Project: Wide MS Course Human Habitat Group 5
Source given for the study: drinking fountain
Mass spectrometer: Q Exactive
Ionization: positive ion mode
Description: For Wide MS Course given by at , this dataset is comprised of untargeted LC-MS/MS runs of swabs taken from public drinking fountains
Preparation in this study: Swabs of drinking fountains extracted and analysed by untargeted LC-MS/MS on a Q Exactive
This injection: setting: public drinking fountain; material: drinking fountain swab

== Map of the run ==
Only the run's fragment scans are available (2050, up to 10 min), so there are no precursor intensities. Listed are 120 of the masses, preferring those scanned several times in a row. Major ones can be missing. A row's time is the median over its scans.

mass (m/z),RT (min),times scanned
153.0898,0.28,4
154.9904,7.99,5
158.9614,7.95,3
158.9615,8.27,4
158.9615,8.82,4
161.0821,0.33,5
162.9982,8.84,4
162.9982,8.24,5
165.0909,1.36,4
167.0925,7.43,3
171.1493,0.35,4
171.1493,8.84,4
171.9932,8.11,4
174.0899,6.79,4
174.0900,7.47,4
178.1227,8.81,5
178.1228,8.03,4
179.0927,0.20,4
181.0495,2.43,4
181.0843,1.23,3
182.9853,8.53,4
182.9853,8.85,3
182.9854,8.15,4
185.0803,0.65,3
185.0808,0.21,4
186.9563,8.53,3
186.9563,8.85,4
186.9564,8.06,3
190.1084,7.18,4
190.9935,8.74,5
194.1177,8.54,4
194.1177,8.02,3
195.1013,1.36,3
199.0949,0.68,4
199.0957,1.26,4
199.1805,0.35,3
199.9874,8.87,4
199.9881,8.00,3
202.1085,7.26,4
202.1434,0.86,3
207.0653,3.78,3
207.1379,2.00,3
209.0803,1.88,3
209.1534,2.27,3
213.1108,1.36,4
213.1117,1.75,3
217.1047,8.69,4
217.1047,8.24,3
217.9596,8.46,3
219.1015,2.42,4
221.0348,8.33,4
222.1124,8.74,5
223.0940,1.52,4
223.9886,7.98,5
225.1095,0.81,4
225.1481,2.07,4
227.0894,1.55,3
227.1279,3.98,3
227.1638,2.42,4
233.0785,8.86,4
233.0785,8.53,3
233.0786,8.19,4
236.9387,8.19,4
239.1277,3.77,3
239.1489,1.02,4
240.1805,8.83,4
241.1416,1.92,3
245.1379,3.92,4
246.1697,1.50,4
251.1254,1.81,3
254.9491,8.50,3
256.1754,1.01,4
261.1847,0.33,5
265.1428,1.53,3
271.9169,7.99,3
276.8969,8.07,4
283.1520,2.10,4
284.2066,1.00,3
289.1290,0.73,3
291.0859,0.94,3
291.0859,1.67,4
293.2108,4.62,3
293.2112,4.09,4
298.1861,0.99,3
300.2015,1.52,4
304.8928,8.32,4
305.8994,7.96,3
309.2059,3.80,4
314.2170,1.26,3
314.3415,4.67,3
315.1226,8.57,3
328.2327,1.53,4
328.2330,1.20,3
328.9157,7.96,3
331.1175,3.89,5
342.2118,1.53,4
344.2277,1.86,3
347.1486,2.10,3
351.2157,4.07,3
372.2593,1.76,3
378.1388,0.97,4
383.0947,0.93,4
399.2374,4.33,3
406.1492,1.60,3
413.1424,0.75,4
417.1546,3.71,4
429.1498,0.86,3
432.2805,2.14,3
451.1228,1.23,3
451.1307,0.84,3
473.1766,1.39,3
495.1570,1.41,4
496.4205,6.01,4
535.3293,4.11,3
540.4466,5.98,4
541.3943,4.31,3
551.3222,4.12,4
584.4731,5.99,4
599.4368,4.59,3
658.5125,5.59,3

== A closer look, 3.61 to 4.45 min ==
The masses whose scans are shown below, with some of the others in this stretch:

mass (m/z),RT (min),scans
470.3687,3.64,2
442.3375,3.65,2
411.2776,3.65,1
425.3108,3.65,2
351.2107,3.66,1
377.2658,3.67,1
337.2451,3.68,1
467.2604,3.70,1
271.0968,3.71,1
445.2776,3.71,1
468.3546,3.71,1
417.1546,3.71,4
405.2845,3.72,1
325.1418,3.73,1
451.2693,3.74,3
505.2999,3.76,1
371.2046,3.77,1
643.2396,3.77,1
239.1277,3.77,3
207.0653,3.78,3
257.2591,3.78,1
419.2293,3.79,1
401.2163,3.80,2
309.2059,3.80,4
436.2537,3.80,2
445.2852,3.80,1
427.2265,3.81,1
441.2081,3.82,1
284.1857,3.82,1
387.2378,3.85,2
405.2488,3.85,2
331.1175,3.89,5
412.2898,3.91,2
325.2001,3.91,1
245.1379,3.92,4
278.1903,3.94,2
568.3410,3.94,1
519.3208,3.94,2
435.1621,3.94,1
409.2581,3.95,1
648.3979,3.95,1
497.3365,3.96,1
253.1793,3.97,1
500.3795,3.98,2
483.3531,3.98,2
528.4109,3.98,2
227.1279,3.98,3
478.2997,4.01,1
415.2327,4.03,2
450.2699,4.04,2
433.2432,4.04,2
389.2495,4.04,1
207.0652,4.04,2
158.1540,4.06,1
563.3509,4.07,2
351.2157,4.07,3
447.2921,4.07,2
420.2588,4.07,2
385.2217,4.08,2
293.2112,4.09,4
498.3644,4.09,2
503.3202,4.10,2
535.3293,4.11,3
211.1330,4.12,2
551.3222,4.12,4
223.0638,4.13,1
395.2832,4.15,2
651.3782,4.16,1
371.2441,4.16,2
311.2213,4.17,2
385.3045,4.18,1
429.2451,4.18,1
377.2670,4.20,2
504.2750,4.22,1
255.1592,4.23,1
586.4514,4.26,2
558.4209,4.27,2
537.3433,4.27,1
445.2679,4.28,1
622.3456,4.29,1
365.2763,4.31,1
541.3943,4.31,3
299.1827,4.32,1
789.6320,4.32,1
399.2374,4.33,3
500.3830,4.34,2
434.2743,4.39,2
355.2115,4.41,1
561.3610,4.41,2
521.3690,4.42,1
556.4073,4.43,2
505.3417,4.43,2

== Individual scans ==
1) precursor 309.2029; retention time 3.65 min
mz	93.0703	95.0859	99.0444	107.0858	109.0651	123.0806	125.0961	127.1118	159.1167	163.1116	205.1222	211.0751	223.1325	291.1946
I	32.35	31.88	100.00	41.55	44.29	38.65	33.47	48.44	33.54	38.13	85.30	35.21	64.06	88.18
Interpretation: Small ions: 127.1118 C8H15O+, 125.0961 C8H13O+, 109.0651 C7H9O+, 107.0858 C8H11+, 99.0444 C5H7O2+, 95.0859 C7H11+, 93.0703 C7H9+.

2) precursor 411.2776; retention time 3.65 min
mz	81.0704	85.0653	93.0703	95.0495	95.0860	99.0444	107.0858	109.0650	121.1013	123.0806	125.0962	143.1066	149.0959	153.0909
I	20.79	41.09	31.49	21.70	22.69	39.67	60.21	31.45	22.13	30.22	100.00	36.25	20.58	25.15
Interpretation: Small ions: 149.0959 C10H13O+, 143.1066 C8H15O2+, 125.0962 C8H13O+, 123.0806 C8H11O+, 121.1013 C9H13+, 109.0650 C7H9O+, 107.0858 C8H11+, 99.0444 C5H7O2+, 95.0860 C7H11+, 95.0495 C6H7O+, 93.0703 C7H9+, 85.0653 C5H9O+, 81.0704 C6H9+.

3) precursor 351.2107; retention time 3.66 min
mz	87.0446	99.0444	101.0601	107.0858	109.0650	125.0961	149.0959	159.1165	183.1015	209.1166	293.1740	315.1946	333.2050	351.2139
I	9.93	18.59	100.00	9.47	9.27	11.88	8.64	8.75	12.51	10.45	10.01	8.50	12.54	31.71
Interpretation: Small ions: 159.1165 C12H15+, 149.0959 C10H13O+, 125.0961 C8H13O+, 109.0650 C7H9O+, 107.0858 C8H11+, 101.0601 C5H9O2+, 99.0444 C5H7O2+, 87.0446 C4H7O2+.

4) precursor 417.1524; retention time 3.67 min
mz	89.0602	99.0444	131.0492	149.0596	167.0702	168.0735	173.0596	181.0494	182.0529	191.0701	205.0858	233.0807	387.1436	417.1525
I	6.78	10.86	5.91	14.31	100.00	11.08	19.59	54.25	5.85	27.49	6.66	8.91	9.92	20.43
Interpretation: C22H25O8+; most likely C22H24O8 as [M+H]+. No structure assigned.
Fragment ions: 89.0602 C4H9O2+ | 99.0444 C5H7O2+ | 131.0492 C9H7O+ | 149.0596 C9H9O2+ | 167.0702 C9H11O3+ | 173.0596 C11H9O2+ | 181.0494 C9H9O4+ | 191.0701 C11H11O3+ | 205.0858 C12H13O3+ | 233.0807 C13H13O4+ | 387.1436 C21H23O7+ (loss of CH2O) | 417.1525 C22H25O8+ precursor
Candidates, with the chance of each: COc1cc(C2OCC3C(c4cc(OC)c5c(c4)OCO5)OCC23)cc(OC)c1O as [M+H]+: 0.07 | COc1cc(C2OCC3C(c4cc(OC)c(O)c(OC)c4)OCC23)cc(C=O)c1O as [M+H]+: 0.04 | Ciwujiatone, COc1cc(C(=O)C2COC(c3cc(OC)c(O)c(OC)c3)C2CO)cc(OC)c1O as [M+H-H2O]+: 0.04 | 1-Acetoxypinoresinol, COc1cc(C2OCC3(OC(C)=O)C(c4ccc(O)c(OC)c4)OCC23)ccc1O as [M+H]+: 0.04 | none of these: 0.81

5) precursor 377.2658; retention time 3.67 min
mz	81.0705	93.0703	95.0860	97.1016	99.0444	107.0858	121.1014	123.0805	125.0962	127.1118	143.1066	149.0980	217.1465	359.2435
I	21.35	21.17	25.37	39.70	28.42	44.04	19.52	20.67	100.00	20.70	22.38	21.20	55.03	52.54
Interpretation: Tentative composition C21H38NaO4+. This spectrum alone may not be enough to confirm it.
Fragment ions: 81.0705 C6H9+ | 93.0703 C7H9+ | 95.0860 C7H11+ | 97.1016 C7H13+ | 99.0444 C5H7O2+ | 107.0858 C8H11+ | 121.1014 C9H13+ | 123.0805 C8H11O+ | 125.0962 C8H13O+ | 127.1118 C8H15O+ | 143.1066 C8H15O2+

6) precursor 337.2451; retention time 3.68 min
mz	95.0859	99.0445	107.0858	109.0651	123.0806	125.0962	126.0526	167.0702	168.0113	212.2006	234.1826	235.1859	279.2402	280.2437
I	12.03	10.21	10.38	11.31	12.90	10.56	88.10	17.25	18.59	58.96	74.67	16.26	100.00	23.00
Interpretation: Small ions: 125.0962 C8H13O+, 123.0806 C8H11O+, 109.0651 C7H9O+, 107.0858 C8H11+, 99.0445 C5H7O2+, 95.0859 C7H11+.

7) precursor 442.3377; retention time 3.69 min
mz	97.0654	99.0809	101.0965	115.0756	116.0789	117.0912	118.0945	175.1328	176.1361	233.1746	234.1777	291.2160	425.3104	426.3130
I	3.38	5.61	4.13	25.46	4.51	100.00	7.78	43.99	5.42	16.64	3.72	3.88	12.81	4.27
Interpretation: [M+NH4]+ of C21H44O8, probably PPG (7), CC(O)COC(C)COC(C)COC(C)COC(C)COC(C)COC(C)CO.
Fragment ions: 99.0809 C6H11O+ | 101.0965 C6H13O+ | 115.0756 C6H11O2+ | 117.0912 C6H13O2+ | 175.1328 C9H19O3+ | 233.1746 C12H25O4+ | 425.3104 C21H45O8+ (loss of NH3)
Candidates for C21H44O8 [M+NH4]+, with the chance of each: PPG (7), CC(O)COC(C)COC(C)COC(C)COC(C)COC(C)COC(C)CO: 0.75 | CC(O)COCC(C)OCC(C)OCC(C)OCC(C)OCC(C)OCC(C)O: 0.04 | none of these: 0.21

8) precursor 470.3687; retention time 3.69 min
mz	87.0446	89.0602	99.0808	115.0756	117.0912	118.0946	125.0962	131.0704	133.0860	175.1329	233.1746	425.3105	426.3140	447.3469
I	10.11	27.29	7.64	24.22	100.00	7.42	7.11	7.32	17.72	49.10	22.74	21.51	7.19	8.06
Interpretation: C23H52NO8+; most likely C23H48O8 as [M+NH4]+. No structure assigned.
Fragment ions: 87.0446 C4H7O2+ | 89.0602 C4H9O2+ | 99.0808 C6H11O+ | 115.0756 C6H11O2+ | 117.0912 C6H13O2+ | 125.0962 C8H13O+ | 131.0704 C6H11O3+ | 175.1329 C9H19O3+ | 233.1746 C12H25O4+ | 425.3105 C21H45O8+ (loss of C2H7N)
Candidates for C23H48O8 [M+NH4]+, with the chance of each: CCOCC(C)OCC(C)OCC(C)OCC(C)OCC(C)OCC(C)OCC(C)O: 0.37 | CCOC(C)COC(C)COC(C)COC(C)COC(C)COC(C)COC(C)CO: 0.09 | none of these: 0.54

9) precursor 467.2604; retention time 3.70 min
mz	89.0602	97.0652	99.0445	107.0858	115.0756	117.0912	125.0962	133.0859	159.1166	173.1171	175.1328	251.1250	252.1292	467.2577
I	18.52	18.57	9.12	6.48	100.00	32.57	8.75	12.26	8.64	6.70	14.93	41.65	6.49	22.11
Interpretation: Tentative composition C23H40NaO8+. This spectrum alone may not be enough to confirm it.
Fragment ions: 89.0602 C4H9O2+ | 97.0652 C6H9O+ | 99.0445 C5H7O2+ | 107.0858 C8H11+ | 115.0756 C6H11O2+ | 117.0912 C6H13O2+ | 125.0962 C8H13O+ | 159.1166 C12H15+ | 173.1171 C9H17O3+ | 175.1328 C9H19O3+ | 251.1250 C12H20NaO4+ | 467.2577 C23H40NaO8+ precursor

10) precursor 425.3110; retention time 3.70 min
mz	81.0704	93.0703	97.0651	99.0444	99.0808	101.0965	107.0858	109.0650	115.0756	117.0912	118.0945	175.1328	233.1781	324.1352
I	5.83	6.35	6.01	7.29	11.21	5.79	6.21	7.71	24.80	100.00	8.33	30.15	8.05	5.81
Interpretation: Elutes with scan 7, and together they fit one molecule, C21H44O8, as [M+NH4]+ there and [M+H]+ here. [M+H]+ of C21H44O8; probably PPG (7), CC(O)COC(C)COC(C)COC(C)COC(C)COC(C)COC(C)CO or a near isomer.
Fragment ions: 81.0704 C6H9+ | 93.0703 C7H9+ | 97.0651 C6H9O+ | 99.0444 C5H7O2+ | 99.0808 C6H11O+ | 101.0965 C6H13O+ | 107.0858 C8H11+ | 109.0650 C7H9O+ | 115.0756 C6H11O2+ | 117.0912 C6H13O2+ | 175.1328 C9H19O3+
Candidates for C21H44O8 [M+H]+, with the chance of each: PPG (7), CC(O)COC(C)COC(C)COC(C)COC(C)COC(C)COC(C)CO: 0.34 | OCCCOCCCOCCCOCCCOCCCOCCCOCCCO: 0.05 | CC(O)COCC(C)OCC(C)OCC(C)OCC(C)OCC(C)OCC(C)O: 0.04 | none of these: 0.57

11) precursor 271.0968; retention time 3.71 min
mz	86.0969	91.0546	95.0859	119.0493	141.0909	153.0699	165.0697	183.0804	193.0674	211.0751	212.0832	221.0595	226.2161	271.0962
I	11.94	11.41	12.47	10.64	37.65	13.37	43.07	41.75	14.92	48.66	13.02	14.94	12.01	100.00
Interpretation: Mass differences fit C2H4O2 to 211.0751. Small ions: 91.0546 C7H7+, 86.0969 C5H12N+.

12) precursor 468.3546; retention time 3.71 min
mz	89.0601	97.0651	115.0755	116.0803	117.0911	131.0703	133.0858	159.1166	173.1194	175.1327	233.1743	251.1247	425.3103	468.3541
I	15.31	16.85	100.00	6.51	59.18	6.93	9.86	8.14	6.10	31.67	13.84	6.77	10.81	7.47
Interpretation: Small ions: 159.1166 C12H15+, 131.0703 C6H11O3+, 117.0911 C6H13O2+, 115.0755 C6H11O2+, 97.0651 C6H9O+, 89.0601 C4H9O2+.

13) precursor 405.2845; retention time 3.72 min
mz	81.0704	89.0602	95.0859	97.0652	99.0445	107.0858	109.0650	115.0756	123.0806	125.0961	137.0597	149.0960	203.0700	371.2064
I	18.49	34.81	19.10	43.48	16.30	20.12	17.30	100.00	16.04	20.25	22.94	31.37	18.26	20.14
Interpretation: Candidate ion formulas, none certain: C21H41O7+, score 0.80. Top candidate: [M+H]+ of C21H40O7. Assuming C21H41O7+: fragment formulas: 149.0960 C10H13O+, 137.0597 C8H9O2+, 125.0961 C8H13O+, 123.0806 C8H11O+, 115.0756 C6H11O2+, 109.0650 C7H9O+, 107.0858 C8H11+, 99.0445 C5H7O2+, 97.0652 C6H9O+, 95.0859 C7H11+, 89.0602 C4H9O2+, 81.0704 C6H9+.

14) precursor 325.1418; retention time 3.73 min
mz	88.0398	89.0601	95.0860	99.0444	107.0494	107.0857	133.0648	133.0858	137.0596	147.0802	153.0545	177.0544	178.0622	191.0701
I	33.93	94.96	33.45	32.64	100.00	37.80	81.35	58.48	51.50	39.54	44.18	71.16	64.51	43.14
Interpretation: Small ions: 153.0545 C8H9O3+, 107.0857 C8H11+, 107.0494 C7H7O+, 99.0444 C5H7O2+, 95.0860 C7H11+, 89.0601 C4H9O2+, 88.0398 C3H6NO2+.

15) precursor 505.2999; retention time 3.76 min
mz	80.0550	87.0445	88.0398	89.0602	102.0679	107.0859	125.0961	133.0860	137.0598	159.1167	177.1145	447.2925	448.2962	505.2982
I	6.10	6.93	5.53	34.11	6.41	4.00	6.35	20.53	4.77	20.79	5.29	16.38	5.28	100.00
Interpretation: Small ions: 159.1167 C12H15+, 125.0961 C8H13O+, 107.0859 C8H11+, 89.0602 C4H9O2+, 88.0398 C3H6NO2+, 87.0445 C4H7O2+.

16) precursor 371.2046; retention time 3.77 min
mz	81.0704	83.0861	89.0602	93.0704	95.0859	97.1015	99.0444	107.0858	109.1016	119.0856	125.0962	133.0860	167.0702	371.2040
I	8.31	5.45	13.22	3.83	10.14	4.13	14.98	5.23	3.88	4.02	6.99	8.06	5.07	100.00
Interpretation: Small ions: 125.0962 C8H13O+, 119.0856 C9H11+, 109.1016 C8H13+, 107.0858 C8H11+, 99.0444 C5H7O2+, 97.1015 C7H13+, 95.0859 C7H11+, 93.0704 C7H9+, 89.0602 C4H9O2+, 83.0861 C6H11+, 81.0704 C6H9+.

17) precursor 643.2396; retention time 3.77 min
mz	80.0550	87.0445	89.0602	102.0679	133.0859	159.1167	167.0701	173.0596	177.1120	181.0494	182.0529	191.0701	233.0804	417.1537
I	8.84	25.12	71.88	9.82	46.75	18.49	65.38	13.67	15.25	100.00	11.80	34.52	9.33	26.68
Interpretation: C33H39O13+; most likely C33H38O13 as [M+H]+. No structure assigned. A better scan would help confirm this.
Fragment ions: 87.0445 C4H7O2+ | 89.0602 C4H9O2+ | 159.1167 C12H15+ | 167.0701 C9H11O3+ | 173.0596 C11H9O2+ | 177.1120 C8H17O4+ | 181.0494 C9H9O4+ | 191.0701 C11H11O3+ | 233.0804 C13H13O4+ | 417.1537 C22H25O8+

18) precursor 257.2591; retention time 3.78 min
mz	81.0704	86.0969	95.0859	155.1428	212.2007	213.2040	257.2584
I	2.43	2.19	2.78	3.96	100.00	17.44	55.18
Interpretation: [M+H]+ of C15H32N2O, probably N-[3-(dimethylamino)propyl]decanamide, CCCCCCCCCC(=O)NCCCN(C)C. Class: Fatty Acyls.
Fragment ions: 212.2007 C13H26NO+ (loss of C2H7N) | 257.2584 C15H33N2O+ precursor
Candidates for C15H32N2O [M+H]+, with the chance of each: N-[3-(dimethylamino)propyl]decanamide, CCCCCCCCCC(=O)NCCCN(C)C: 0.79 | none of these: 0.21

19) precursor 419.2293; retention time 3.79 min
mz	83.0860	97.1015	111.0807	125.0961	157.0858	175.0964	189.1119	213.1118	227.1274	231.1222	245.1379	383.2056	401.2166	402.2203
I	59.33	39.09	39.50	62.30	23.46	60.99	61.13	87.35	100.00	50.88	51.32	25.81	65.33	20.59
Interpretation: Tentative composition C20H35O9+.
Fragment ions: 83.0860 C6H11+ | 97.1015 C7H13+ | 111.0807 C7H11O+ | 125.0961 C8H13O+ | 157.0858 C8H13O3+ | 175.0964 C8H15O4+ | 189.1119 C9H17O4+ | 213.1118 C11H17O4+ | 227.1274 C12H19O4+ | 231.1222 C11H19O5+ | 245.1379 C12H21O5+ | 383.2056 C20H31O7+ (loss of 2 H2O) | 401.2166 C20H33O8+ (loss of H2O)

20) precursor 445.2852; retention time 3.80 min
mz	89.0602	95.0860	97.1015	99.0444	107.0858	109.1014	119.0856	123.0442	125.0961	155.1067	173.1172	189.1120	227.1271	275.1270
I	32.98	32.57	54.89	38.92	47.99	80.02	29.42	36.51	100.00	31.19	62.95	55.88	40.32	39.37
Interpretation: Small ions: 173.1172 C9H17O3+, 155.1067 C9H15O2+, 125.0961 C8H13O+, 123.0442 C7H7O2+, 119.0856 C9H11+, 109.1014 C8H13+, 107.0858 C8H11+, 99.0444 C5H7O2+, 97.1015 C7H13+, 95.0860 C7H11+, 89.0602 C4H9O2+.

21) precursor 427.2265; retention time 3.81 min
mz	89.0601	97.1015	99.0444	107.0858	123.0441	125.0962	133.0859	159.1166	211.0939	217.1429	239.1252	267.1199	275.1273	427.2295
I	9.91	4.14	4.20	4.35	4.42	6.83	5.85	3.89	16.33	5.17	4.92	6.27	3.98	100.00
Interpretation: Small ions: 159.1166 C12H15+, 125.0962 C8H13O+, 123.0441 C7H7O2+, 107.0858 C8H11+, 99.0444 C5H7O2+, 97.1015 C7H13+, 89.0601 C4H9O2+.

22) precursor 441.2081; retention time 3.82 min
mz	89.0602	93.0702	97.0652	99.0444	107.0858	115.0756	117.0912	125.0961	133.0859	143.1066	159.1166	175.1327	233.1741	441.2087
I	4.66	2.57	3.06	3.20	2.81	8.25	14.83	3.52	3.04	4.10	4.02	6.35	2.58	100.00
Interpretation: Tentative composition C20H34NaO9+.
Fragment ions: 89.0602 C4H9O2+ | 93.0702 C7H9+ | 97.0652 C6H9O+ | 99.0444 C5H7O2+ | 107.0858 C8H11+ | 115.0756 C6H11O2+ | 117.0912 C6H13O2+ | 125.0961 C8H13O+ | 143.1066 C8H15O2+ | 159.1166 C12H15+ | 175.1327 C9H19O3+ | 233.1741 C12H25O4+ | 441.2087 C20H34NaO9+ precursor

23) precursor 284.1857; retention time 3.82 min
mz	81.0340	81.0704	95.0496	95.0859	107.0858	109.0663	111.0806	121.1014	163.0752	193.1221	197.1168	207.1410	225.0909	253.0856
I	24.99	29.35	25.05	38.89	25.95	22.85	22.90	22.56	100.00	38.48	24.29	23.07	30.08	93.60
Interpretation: C15H26NO4+; most likely C15H22O4 as [M+NH4]+. No structure assigned.
Fragment ions: 81.0340 C5H5O+ | 81.0704 C6H9+ | 95.0496 C6H7O+ | 95.0859 C7H11+ | 107.0858 C8H11+ | 111.0806 C7H11O+ | 121.1014 C9H13+ | 193.1221 C12H17O2+ (loss of C3H9NO2) | 197.1168 C11H17O3+ (loss of C4H9NO)

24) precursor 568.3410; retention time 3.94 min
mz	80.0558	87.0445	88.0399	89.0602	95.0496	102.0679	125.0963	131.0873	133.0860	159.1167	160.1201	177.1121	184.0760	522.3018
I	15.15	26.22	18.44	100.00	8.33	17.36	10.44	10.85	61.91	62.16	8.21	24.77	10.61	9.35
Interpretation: Tentative composition C30H51NO7P+. This spectrum alone may not be enough to confirm it.
Fragment ions: 87.0445 C4H7O2+ | 88.0399 C3H6NO2+ | 95.0496 C6H7O+ | 125.0963 C8H13O+ | 159.1167 C12H15+ | 184.0760 C12H10NO+

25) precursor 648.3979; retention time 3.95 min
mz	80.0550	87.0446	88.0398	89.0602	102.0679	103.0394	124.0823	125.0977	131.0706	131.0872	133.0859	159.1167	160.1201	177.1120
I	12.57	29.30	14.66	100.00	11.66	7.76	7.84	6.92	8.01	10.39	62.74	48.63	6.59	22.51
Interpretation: Small ions: 159.1167 C12H15+, 131.0706 C6H11O3+, 103.0394 C4H7O3+, 89.0602 C4H9O2+, 88.0398 C3H6NO2+, 87.0446 C4H7O2+.

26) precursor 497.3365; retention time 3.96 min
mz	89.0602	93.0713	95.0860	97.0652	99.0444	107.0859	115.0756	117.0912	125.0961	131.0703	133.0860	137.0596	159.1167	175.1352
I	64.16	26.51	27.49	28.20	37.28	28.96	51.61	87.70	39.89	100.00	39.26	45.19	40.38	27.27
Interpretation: Small ions: 159.1167 C12H15+, 131.0703 C6H11O3+, 125.0961 C8H13O+, 117.0912 C6H13O2+, 115.0756 C6H11O2+, 107.0859 C8H11+, 99.0444 C5H7O2+, 97.0652 C6H9O+, 95.0860 C7H11+, 89.0602 C4H9O2+.

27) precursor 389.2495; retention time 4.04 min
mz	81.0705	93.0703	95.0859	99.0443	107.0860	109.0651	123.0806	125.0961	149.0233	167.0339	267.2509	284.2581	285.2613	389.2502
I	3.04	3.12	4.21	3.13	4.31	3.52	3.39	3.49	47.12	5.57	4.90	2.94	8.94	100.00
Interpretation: Small ions: 125.0961 C8H13O+, 123.0806 C8H11O+, 109.0651 C7H9O+, 107.0860 C8H11+, 99.0443 C5H7O2+, 95.0859 C7H11+, 93.0703 C7H9+, 81.0705 C6H9+.

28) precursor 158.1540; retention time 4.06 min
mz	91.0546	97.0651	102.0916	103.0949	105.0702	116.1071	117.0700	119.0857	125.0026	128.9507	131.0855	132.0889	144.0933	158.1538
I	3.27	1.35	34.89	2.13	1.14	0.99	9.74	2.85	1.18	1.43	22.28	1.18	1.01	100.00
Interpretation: Tentative composition C9H20NO+.
Fragment ions: 102.0916 C5H12NO+ (loss of C4H8) | 158.1538 C9H20NO+ precursor

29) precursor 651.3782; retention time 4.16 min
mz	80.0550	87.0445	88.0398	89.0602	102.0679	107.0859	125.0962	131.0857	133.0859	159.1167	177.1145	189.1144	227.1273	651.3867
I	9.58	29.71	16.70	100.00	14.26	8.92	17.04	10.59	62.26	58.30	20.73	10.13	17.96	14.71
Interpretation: Small ions: 159.1167 C12H15+, 131.0857 C10H11+, 125.0962 C8H13O+, 107.0859 C8H11+, 89.0602 C4H9O2+, 88.0398 C3H6NO2+, 87.0445 C4H7O2+.

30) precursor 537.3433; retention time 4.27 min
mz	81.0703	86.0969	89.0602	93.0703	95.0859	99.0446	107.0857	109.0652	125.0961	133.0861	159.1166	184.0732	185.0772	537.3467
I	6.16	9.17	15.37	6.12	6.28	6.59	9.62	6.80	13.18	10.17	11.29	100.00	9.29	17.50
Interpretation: Candidate ion formulas, none certain: C30H49O8+, score 0.58. Top candidate: [M+H]+ of C30H48O8. Assuming C30H49O8+: fragments: 159.1166 C12H15+, 125.0961 C8H13O+, 109.0652 C7H9O+, 107.0857 C8H11+, 99.0446 C5H7O2+, 95.0859 C7H11+, 93.0703 C7H9+, 81.0703 C6H9+.

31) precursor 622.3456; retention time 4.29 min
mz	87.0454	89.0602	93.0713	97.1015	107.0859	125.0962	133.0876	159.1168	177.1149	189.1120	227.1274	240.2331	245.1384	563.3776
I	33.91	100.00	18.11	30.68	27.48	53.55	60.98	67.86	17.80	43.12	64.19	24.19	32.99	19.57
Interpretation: Small ions: 159.1168 C12H15+, 125.0962 C8H13O+, 107.0859 C8H11+, 97.1015 C7H13+, 89.0602 C4H9O2+.

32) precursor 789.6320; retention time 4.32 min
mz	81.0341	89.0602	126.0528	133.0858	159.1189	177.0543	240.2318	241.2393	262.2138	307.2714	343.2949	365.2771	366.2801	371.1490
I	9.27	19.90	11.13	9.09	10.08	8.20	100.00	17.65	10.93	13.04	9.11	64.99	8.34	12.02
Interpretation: Small ions: 89.0602 C4H9O2+, 81.0341 C5H5O+.

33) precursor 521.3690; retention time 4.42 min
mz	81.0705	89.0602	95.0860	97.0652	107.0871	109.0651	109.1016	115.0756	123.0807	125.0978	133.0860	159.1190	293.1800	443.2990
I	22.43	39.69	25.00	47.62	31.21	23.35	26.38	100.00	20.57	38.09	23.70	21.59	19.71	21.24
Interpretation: Candidate ion formulas, none certain: C27H53O9+, score 0.21. Small ions: 123.0807 C8H11O+, 115.0756 C6H11O2+, 109.1016 C8H13+, 109.0651 C7H9O+, 97.0652 C6H9O+, 95.0860 C7H11+, 89.0602 C4H9O2+, 81.0705 C6H9+.

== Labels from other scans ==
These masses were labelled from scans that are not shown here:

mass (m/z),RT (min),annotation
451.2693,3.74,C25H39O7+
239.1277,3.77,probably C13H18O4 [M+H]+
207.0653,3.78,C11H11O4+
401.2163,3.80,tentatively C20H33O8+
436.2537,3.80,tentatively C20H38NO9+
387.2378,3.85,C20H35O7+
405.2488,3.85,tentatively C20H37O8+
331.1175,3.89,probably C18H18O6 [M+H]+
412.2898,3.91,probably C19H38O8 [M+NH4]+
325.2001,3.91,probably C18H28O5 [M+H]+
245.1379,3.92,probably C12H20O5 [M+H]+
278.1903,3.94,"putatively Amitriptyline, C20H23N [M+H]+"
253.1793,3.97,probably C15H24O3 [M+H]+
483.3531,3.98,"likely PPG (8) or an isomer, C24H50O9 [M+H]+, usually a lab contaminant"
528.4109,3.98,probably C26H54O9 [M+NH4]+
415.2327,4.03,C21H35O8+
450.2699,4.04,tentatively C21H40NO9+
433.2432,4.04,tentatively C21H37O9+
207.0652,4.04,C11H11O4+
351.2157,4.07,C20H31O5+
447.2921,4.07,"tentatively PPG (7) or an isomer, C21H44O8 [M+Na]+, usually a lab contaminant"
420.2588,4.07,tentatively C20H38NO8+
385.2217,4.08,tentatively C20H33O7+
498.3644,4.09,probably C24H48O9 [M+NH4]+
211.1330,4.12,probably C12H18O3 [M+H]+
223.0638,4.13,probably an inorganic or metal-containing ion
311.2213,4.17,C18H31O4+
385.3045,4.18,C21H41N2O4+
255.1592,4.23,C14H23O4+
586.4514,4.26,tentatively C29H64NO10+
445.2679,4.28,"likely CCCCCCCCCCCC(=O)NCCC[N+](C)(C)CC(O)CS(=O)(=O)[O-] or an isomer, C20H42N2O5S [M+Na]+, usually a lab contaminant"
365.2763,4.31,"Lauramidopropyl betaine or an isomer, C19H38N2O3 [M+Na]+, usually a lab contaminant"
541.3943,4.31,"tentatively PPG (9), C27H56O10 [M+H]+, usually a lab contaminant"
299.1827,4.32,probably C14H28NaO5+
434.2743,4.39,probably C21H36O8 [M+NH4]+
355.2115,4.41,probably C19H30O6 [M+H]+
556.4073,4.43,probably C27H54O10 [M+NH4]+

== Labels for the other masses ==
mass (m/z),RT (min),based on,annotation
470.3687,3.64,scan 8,probably C23H48O8 [M+NH4]+
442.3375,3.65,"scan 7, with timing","probably [M+NH4]+ of the molecule that gives 425.3108 (likely PPG (7) or an isomer), usually a lab contaminant"
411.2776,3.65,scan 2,unknown
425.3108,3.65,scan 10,"likely PPG (7) or an isomer, C21H44O8 [M+H]+, usually a lab contaminant"
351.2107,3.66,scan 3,unknown
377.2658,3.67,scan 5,tentatively C21H38NaO4+
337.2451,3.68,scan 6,unknown
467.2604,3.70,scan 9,tentatively C23H40NaO8+
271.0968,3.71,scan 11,unknown
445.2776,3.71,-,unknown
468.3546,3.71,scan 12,unknown
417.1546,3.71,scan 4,probably C22H24O8 [M+H]+
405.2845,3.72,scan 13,unknown
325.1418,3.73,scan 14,unknown
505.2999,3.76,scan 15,unknown
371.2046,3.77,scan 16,unknown
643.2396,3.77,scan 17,probably C33H38O13 [M+H]+
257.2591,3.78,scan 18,"likely N-[3-(dimethylamino)propyl]decanamide, C15H32N2O [M+H]+, usually a lab contaminant"
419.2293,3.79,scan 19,tentatively C20H35O9+
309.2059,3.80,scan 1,unknown
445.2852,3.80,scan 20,unknown
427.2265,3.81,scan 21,unknown
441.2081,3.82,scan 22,tentatively C20H34NaO9+
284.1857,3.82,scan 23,probably C15H22O4 [M+NH4]+
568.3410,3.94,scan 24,tentatively C30H51NO7P+
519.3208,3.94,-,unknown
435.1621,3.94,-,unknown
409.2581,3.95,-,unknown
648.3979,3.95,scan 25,unknown
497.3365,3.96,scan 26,unknown
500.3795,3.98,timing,"probably [M+NH4]+ of the molecule that gives 483.3531 (likely PPG (8) or an isomer), usually a lab contaminant"
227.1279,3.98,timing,probably [M+H-H2O]+ of the molecule that gives 245.1379 (C12H20O5)
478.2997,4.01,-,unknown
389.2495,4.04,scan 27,unknown
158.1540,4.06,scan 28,tentatively C9H20NO+
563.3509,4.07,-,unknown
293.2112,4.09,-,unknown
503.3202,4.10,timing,probably [M+Na]+ of the molecule that gives 498.3644 (C24H48O9)
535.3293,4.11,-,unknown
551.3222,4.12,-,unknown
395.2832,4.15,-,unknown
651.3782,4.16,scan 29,unknown
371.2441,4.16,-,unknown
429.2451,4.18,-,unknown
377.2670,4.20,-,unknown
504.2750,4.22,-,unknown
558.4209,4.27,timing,"probably [M+NH4]+ of the molecule that gives 541.3943 (tentatively PPG (9)), usually a lab contaminant"
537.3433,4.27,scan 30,unknown
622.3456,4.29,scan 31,unknown
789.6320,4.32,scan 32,unknown
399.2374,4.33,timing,probably [M+H-H2O]+ of the molecule that gives 434.2743 (C21H36O8)
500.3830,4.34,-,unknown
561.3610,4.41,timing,probably [M+Na]+ of the molecule that gives 556.4073 (C27H54O10)
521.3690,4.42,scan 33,unknown
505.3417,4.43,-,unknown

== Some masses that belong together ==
- At 3.65 min, 2 masses probably come from one molecule, likely PPG (7) or an isomer (C21H44O8), usually a lab contaminant: 425.3108 [M+H]+ and 442.3375 [M+NH4]+.
- At 3.92 min, 2 masses probably come from one molecule, C12H20O5: 245.1379 [M+H]+ and 227.1279 [M+H-H2O]+.
- At 3.98 min, 2 masses probably come from one molecule, likely PPG (8) or an isomer (C24H50O9), usually a lab contaminant: 483.3531 [M+H]+ and 500.3795 [M+NH4]+.
- At 4.09 min, 2 masses probably come from one molecule, C24H48O9: 498.3644 [M+NH4]+ and 503.3202 [M+Na]+.
- At 4.31 min, 2 masses probably come from one molecule, tentatively PPG (9) (C27H56O10), usually a lab contaminant: 541.3943 [M+H]+ and 558.4209 [M+NH4]+.
- At 4.39 min, 2 masses probably come from one molecule, C21H36O8: 434.2743 [M+NH4]+ and 399.2374 [M+H-H2O]+.
- At 4.43 min, 2 masses probably come from one molecule, C27H54O10: 556.4073 [M+NH4]+ and 561.3610 [M+Na]+.